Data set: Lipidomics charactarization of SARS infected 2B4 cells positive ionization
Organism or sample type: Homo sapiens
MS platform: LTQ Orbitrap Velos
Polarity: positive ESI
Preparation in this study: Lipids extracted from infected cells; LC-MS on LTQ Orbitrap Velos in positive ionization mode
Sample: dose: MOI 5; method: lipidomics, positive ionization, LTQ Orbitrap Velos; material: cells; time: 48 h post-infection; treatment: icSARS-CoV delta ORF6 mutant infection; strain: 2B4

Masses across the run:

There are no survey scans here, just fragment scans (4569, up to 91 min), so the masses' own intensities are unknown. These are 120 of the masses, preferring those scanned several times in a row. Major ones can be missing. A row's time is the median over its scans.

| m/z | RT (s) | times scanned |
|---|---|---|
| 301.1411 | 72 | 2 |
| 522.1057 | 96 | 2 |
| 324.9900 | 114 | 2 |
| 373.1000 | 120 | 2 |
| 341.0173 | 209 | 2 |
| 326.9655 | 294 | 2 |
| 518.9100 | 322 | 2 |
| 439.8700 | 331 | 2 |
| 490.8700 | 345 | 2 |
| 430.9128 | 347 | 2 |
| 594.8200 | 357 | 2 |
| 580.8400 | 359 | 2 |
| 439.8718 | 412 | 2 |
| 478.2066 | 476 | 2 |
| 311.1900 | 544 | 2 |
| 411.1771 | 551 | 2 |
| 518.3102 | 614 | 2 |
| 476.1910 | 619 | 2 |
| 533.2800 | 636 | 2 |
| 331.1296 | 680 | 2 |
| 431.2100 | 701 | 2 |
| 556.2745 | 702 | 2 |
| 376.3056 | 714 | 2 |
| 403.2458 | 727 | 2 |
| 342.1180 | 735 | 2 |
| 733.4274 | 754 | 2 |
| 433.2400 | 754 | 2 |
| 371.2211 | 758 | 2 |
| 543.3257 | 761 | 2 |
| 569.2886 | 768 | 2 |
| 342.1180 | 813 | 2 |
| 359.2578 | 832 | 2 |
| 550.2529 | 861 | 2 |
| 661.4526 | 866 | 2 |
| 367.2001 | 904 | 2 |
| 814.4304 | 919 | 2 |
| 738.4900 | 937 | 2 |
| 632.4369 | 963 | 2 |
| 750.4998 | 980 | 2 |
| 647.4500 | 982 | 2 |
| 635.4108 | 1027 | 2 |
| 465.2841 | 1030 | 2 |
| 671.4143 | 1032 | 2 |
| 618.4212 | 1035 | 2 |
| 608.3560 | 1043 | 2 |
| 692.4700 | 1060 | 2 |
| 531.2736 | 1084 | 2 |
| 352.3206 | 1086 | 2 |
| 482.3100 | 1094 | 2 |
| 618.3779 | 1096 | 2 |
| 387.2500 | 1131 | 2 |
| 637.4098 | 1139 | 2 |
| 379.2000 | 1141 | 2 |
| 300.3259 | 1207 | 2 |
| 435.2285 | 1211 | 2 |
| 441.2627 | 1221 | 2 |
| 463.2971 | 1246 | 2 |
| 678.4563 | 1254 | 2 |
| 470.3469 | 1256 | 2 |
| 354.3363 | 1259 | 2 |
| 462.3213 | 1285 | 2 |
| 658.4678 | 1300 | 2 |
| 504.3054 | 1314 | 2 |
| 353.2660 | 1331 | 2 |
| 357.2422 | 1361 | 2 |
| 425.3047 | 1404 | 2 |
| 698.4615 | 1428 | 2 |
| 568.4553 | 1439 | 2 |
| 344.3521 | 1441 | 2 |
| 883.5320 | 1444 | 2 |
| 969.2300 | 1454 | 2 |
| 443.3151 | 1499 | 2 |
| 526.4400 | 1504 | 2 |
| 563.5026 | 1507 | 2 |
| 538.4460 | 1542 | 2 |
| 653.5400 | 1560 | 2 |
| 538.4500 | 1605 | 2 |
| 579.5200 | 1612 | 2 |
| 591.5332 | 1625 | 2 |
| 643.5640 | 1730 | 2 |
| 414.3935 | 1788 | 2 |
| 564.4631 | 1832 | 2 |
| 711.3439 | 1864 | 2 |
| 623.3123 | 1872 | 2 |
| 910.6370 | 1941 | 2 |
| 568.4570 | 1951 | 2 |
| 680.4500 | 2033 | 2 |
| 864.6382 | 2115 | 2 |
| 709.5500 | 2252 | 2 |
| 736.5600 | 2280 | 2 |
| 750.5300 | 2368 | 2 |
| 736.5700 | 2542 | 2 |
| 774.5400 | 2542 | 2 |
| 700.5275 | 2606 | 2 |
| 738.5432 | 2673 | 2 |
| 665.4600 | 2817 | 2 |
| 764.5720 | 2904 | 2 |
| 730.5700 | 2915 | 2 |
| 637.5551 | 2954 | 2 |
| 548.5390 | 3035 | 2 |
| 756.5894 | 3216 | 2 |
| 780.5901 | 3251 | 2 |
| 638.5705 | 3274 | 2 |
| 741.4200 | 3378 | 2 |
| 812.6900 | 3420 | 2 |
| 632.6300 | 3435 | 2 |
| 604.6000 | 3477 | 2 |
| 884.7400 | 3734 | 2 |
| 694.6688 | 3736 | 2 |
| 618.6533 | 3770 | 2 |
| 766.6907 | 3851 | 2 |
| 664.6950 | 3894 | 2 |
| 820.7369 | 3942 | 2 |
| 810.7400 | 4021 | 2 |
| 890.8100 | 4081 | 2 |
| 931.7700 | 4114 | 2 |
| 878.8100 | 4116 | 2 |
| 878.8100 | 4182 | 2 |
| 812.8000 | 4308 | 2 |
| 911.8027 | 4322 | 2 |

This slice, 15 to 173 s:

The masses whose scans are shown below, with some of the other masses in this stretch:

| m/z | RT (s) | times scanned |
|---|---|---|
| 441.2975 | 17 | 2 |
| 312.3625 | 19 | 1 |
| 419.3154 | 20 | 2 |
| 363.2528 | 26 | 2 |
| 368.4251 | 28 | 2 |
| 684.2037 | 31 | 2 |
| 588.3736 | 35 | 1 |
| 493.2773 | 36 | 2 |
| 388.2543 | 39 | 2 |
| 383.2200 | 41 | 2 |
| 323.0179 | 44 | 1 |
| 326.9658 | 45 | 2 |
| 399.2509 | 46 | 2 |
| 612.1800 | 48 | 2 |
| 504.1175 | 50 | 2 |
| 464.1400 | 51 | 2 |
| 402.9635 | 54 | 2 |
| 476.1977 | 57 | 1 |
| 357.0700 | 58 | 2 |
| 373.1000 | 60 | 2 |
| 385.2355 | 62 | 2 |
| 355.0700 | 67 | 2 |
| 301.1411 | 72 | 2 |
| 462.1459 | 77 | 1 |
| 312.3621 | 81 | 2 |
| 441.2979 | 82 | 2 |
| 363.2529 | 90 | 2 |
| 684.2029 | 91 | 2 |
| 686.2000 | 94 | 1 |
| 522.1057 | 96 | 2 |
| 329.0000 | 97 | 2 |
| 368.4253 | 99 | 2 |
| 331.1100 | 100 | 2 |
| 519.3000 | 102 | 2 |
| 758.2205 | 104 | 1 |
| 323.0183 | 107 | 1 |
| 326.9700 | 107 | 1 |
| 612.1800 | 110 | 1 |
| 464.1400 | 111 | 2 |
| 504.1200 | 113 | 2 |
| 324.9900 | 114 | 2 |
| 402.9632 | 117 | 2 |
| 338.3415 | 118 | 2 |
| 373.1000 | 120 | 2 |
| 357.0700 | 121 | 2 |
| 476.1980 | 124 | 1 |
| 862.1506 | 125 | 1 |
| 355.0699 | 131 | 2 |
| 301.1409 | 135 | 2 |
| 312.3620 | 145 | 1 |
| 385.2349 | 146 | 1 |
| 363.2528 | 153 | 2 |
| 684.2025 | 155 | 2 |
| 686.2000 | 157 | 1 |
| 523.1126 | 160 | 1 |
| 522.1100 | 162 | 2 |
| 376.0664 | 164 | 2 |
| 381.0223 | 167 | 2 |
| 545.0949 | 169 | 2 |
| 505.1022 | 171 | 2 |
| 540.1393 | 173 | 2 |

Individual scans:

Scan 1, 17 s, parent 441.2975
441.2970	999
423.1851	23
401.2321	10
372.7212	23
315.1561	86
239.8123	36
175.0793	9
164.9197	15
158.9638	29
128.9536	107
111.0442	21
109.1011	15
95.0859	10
Ion formula probably C26H42NaO4+. A better scan would help confirm this.

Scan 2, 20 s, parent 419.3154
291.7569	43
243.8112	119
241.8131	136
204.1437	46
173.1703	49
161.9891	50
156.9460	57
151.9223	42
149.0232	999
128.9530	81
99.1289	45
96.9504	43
C26H43O4+; most likely C26H42O4 as [M+H]+. No structure assigned. Estimated probability 0.78. Likely class: Benzene and substituted derivatives.
Peaks: 149.0232: C8H5O3+
Possible structures for C26H42O4 [M+H]+ (probability): 9% Diisononyl phthalate, CC(C)CCCCCCOC(=O)c1ccccc1C(=O)OCCCCCCC(C)C; 5% Octyl decyl phthalate, CCCCCCCCCCOC(=O)c1ccccc1C(=O)OCCCCCCCC; 3% Dinonyl phthalate, CCCCCCCCCOC(=O)c1ccccc1C(=O)OCCCCCCCCC; 83% other

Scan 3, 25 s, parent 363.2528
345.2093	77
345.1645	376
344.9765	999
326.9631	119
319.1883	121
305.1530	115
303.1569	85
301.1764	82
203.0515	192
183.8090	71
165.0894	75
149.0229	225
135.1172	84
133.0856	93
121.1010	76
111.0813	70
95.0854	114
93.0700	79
Ion formula probably C22H35O4+.

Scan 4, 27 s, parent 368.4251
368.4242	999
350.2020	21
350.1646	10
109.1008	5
Ion formula probably C25H54N+.

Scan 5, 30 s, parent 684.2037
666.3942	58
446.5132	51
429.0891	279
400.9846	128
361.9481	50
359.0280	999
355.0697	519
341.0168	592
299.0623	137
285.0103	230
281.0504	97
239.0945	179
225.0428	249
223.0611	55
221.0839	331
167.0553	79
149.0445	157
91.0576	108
Reads as siloxane background ion. Estimated probability 0.95.

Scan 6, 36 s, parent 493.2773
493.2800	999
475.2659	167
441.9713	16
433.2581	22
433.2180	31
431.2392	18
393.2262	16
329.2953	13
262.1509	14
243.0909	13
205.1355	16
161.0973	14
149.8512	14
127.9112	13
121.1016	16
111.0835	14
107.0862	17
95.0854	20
Ion formula probably C25H42NaO8+. Estimated probability 0.62.
Peaks: 493.2800: C25H42NaO8+ precursor; 475.2659: C25H40NaO7+ loss of H2O; 433.2180: C22H34NaO7+ loss of C3H8O; 431.2392: C23H36NaO6+ loss of C2H6O2; 121.1016: C9H13+; 107.0862: C8H11+; 95.0854: C7H11+

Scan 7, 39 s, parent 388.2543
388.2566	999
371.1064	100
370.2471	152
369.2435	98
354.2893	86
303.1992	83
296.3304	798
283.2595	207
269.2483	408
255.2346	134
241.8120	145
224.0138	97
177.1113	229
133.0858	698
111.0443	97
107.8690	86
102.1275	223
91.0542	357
Ion formula probably C16H38NO9+. A better scan would help confirm this.

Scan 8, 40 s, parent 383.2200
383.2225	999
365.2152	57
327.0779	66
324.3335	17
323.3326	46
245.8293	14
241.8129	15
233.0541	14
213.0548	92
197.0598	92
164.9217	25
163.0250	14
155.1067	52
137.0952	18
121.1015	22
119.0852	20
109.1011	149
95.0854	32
Ion formula probably C24H31O4+. Estimated probability 0.54.
Peaks: 383.2225: C24H31O4+ precursor; 213.0548: C13H9O3+; 197.0598: C13H9O2+; 155.1067: C9H15O2+; 137.0952: C9H13O+; 121.1015: C9H13+; 119.0852: C9H11+; 109.1011: C8H13+; 95.0854: C7H11+

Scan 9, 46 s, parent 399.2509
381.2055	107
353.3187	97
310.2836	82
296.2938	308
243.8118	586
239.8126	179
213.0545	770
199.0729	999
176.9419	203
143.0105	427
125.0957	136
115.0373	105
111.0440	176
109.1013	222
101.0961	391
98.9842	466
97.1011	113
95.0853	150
Likely Tri(butoxyethyl)phosphate, CCCCOCCOP(=O)(OCCOCCCC)OCCOCCCC or a close isomer (C18H39O7P, [M+H]+). Estimated probability 0.83. Likely class: Organic phosphoric acids and derivatives.
Peaks: 199.0729: C6H16O5P+; 143.0105: C2H8O5P+; 125.0957: C8H13O+; 111.0440: C6H7O2+; 109.1013: C8H13+; 101.0961: C6H13O+; 98.9842: H4O4P+; 97.1011: C7H13+; 95.0853: C7H11+
Possible structures for C18H39O7P [M+H]+ (probability): 43% Tri(butoxyethyl)phosphate, CCCCOCCOP(=O)(OCCOCCCC)OCCOCCCC; 57% other

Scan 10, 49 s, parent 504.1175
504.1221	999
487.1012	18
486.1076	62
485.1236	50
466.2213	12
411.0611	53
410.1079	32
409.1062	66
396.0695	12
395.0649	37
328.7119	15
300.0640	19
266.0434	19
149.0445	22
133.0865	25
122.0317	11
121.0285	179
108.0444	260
Precursor loses H2O to 486.1076. Small ions: 133.0865 C6H13O3+, 108.0444 C6H6NO+.

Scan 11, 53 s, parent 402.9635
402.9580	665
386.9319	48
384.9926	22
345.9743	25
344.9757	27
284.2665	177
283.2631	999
Reads as inorganic or metal-containing ion. A better scan would help confirm this. Estimated probability 0.77.

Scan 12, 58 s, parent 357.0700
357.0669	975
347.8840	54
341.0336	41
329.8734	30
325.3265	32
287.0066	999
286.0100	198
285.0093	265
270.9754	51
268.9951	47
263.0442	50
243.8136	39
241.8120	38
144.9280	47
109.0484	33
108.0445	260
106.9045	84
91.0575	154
Small ions: 108.0445 C6H6NO+. Tentative formulas, best first: C18H14FN2O3S+ 0.27.

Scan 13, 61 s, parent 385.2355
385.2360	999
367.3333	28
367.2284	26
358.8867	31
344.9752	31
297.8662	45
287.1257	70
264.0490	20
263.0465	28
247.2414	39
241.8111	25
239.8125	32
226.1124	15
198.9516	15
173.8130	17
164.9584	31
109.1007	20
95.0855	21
Ion formula probably C22H34NaO4+. This ion alone may not settle the call.

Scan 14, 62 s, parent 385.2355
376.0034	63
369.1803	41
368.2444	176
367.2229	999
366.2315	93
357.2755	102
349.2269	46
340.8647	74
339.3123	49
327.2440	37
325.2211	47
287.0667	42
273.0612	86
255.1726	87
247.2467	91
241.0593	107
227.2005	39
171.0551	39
Tentative formulas, best first: C17H38O7P+ 0.08.

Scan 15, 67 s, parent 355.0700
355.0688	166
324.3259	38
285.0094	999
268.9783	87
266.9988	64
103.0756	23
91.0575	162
Reads as siloxane background ion. Estimated probability 0.95.

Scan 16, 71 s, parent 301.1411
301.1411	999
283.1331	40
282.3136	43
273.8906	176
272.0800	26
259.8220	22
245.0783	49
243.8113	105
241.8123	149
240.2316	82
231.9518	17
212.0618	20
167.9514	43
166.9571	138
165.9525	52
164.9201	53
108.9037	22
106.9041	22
Ion formula probably C16H22NaO4+.

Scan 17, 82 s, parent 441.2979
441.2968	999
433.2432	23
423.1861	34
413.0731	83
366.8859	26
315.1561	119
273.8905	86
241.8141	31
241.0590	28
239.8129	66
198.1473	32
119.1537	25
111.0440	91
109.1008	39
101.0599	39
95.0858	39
Small ions: 111.0440 C6H7O2+, 109.1008 C8H13+, 101.0599 C5H9O2+, 95.0858 C7H11+.

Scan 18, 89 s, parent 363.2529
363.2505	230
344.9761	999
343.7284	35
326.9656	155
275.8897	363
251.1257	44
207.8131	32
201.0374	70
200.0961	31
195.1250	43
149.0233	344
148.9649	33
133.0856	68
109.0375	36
Ion formula probably C22H35O4+. A better scan would help confirm this. Much of the strong signal is not assigned to this ion.

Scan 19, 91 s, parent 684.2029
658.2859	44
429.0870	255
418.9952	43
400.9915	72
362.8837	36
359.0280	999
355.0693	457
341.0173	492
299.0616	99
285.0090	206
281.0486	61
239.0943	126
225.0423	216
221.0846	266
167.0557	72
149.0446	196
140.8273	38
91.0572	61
Reads as siloxane background ion. Estimated probability 0.95.

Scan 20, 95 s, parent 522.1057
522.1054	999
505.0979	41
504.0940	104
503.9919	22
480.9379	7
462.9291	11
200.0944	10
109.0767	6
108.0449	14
Small ions: 109.0767 C6H9N2+, 108.0449 C6H6NO+.

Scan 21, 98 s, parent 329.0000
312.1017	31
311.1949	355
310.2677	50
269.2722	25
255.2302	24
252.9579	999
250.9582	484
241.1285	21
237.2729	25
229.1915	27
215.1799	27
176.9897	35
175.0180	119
Reads as inorganic or metal-containing ion. A better scan would help confirm this. Estimated probability 0.64.

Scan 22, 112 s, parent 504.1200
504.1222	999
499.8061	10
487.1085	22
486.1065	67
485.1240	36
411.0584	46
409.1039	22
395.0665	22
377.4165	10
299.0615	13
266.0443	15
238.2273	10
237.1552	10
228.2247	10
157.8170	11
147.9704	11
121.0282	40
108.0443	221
Small ions: 108.0443 C6H6NO+.

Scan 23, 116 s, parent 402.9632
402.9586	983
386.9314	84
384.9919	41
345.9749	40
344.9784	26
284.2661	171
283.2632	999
Reads as inorganic or metal-containing ion. A better scan would help confirm this. Estimated probability 0.78.

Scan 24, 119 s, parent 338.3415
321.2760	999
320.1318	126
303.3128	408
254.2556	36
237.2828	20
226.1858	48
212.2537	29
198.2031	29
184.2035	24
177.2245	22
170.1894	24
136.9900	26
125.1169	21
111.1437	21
The ion is C22H44NO+. A better scan would help confirm this. Much of the strong signal is not assigned to this ion.

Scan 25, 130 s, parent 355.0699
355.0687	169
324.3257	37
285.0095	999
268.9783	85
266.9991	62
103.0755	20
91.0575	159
Reads as siloxane background ion. Estimated probability 0.95.

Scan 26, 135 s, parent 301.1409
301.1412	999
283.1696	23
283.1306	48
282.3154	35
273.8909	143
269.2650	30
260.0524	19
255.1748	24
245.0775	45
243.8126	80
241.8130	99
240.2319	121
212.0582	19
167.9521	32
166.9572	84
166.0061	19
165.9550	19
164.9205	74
Ion formula probably C16H22NaO4+.

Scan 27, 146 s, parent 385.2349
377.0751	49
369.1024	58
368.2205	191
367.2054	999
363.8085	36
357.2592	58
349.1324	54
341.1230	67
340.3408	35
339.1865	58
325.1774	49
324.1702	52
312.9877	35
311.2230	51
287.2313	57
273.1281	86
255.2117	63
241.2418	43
Ion formula probably C22H34NaO4+. This ion alone may not settle the call. Much of the strong signal is not assigned to this ion.

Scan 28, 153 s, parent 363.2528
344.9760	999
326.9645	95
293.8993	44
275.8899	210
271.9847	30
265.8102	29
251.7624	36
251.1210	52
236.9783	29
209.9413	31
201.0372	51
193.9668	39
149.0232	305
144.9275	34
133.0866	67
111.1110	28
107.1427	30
Ion formula probably C22H35O4+. A better scan would help confirm this. Much of the strong signal is not assigned to this ion.

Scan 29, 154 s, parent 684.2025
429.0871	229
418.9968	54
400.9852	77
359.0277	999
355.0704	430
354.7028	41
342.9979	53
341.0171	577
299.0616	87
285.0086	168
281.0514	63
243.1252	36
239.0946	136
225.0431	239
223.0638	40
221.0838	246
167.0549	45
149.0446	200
Reads as siloxane background ion. Estimated probability 0.95.

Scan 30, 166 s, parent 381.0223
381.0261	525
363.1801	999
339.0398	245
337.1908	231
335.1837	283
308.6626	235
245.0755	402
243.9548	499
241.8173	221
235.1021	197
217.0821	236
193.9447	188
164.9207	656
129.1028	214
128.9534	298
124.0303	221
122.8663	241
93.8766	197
Small ions: 129.1028 C6H13N2O+.

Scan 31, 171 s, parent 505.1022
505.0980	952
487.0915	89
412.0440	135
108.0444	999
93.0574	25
Small ions: 108.0444 C6H6NO+. Tentative formulas, best first: C29H17N2O7+ 0.16.

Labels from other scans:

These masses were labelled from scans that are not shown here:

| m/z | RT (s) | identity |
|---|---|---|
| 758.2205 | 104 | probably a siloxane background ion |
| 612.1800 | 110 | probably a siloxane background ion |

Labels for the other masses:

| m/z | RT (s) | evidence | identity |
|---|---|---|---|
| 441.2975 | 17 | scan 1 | tentatively C26H42NaO4+ |
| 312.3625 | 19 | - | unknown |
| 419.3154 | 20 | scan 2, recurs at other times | probably C26H42O4 [M+H]+ (perhaps background, or a peak's tail) |
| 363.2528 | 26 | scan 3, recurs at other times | tentatively C22H35O4+ (perhaps background, or a peak's tail) |
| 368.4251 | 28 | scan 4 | tentatively C25H54N+ |
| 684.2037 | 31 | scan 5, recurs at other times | probably a siloxane background ion (perhaps background, or a peak's tail) |
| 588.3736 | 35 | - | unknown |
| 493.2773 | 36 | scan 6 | tentatively C25H42NaO8+ |
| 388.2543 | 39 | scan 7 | tentatively C16H38NO9+ |
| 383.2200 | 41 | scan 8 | tentatively C24H31O4+ |
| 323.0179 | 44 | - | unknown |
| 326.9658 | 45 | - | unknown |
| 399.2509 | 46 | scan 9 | likely Tri(butoxyethyl)phosphate or an isomer, C18H39O7P [M+H]+, usually a lab contaminant |
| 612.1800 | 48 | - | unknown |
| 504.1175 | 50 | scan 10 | unknown |
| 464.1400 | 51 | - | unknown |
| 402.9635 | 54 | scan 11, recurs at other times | probably an inorganic or metal-containing ion (perhaps background, or a peak's tail) |
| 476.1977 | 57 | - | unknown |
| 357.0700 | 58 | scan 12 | unknown |
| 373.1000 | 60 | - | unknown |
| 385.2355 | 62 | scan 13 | tentatively C22H34NaO4+ |
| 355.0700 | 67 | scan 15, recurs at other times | probably a siloxane background ion (perhaps background, or a peak's tail) |
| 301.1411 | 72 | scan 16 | tentatively C16H22NaO4+ |
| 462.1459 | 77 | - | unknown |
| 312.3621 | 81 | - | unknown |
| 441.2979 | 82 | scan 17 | unknown |
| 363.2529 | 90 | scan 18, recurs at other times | tentatively C22H35O4+ (the spectrum may be mixed) (perhaps background, or a peak's tail) |
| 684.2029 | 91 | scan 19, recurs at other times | probably a siloxane background ion (perhaps background, or a peak's tail) |
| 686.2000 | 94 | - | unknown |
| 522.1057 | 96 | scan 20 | unknown |
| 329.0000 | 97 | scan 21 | probably an inorganic or metal-containing ion |
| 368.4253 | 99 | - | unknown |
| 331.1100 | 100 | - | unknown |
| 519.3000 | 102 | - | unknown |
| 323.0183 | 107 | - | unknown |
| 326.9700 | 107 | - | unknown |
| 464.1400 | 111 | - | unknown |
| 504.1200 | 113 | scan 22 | unknown |
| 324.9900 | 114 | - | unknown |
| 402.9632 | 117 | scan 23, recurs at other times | probably an inorganic or metal-containing ion (perhaps background, or a peak's tail) |
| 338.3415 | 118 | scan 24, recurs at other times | probably C22H44NO+ (the spectrum may be mixed) (perhaps background, or a peak's tail) |
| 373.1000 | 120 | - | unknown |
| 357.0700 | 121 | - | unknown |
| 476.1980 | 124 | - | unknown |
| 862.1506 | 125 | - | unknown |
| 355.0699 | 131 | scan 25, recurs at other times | probably a siloxane background ion (perhaps background, or a peak's tail) |
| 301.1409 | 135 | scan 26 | tentatively C16H22NaO4+ |
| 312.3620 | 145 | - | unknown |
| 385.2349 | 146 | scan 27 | tentatively C22H34NaO4+ (the spectrum may be mixed) |
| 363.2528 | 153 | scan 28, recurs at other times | tentatively C22H35O4+ (the spectrum may be mixed) (perhaps background, or a peak's tail) |
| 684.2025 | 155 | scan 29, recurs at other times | probably a siloxane background ion (perhaps background, or a peak's tail) |
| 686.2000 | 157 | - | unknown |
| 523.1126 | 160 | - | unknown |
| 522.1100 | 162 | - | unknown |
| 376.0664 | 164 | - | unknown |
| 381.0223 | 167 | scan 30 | unknown |
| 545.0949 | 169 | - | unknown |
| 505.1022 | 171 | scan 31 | unknown |
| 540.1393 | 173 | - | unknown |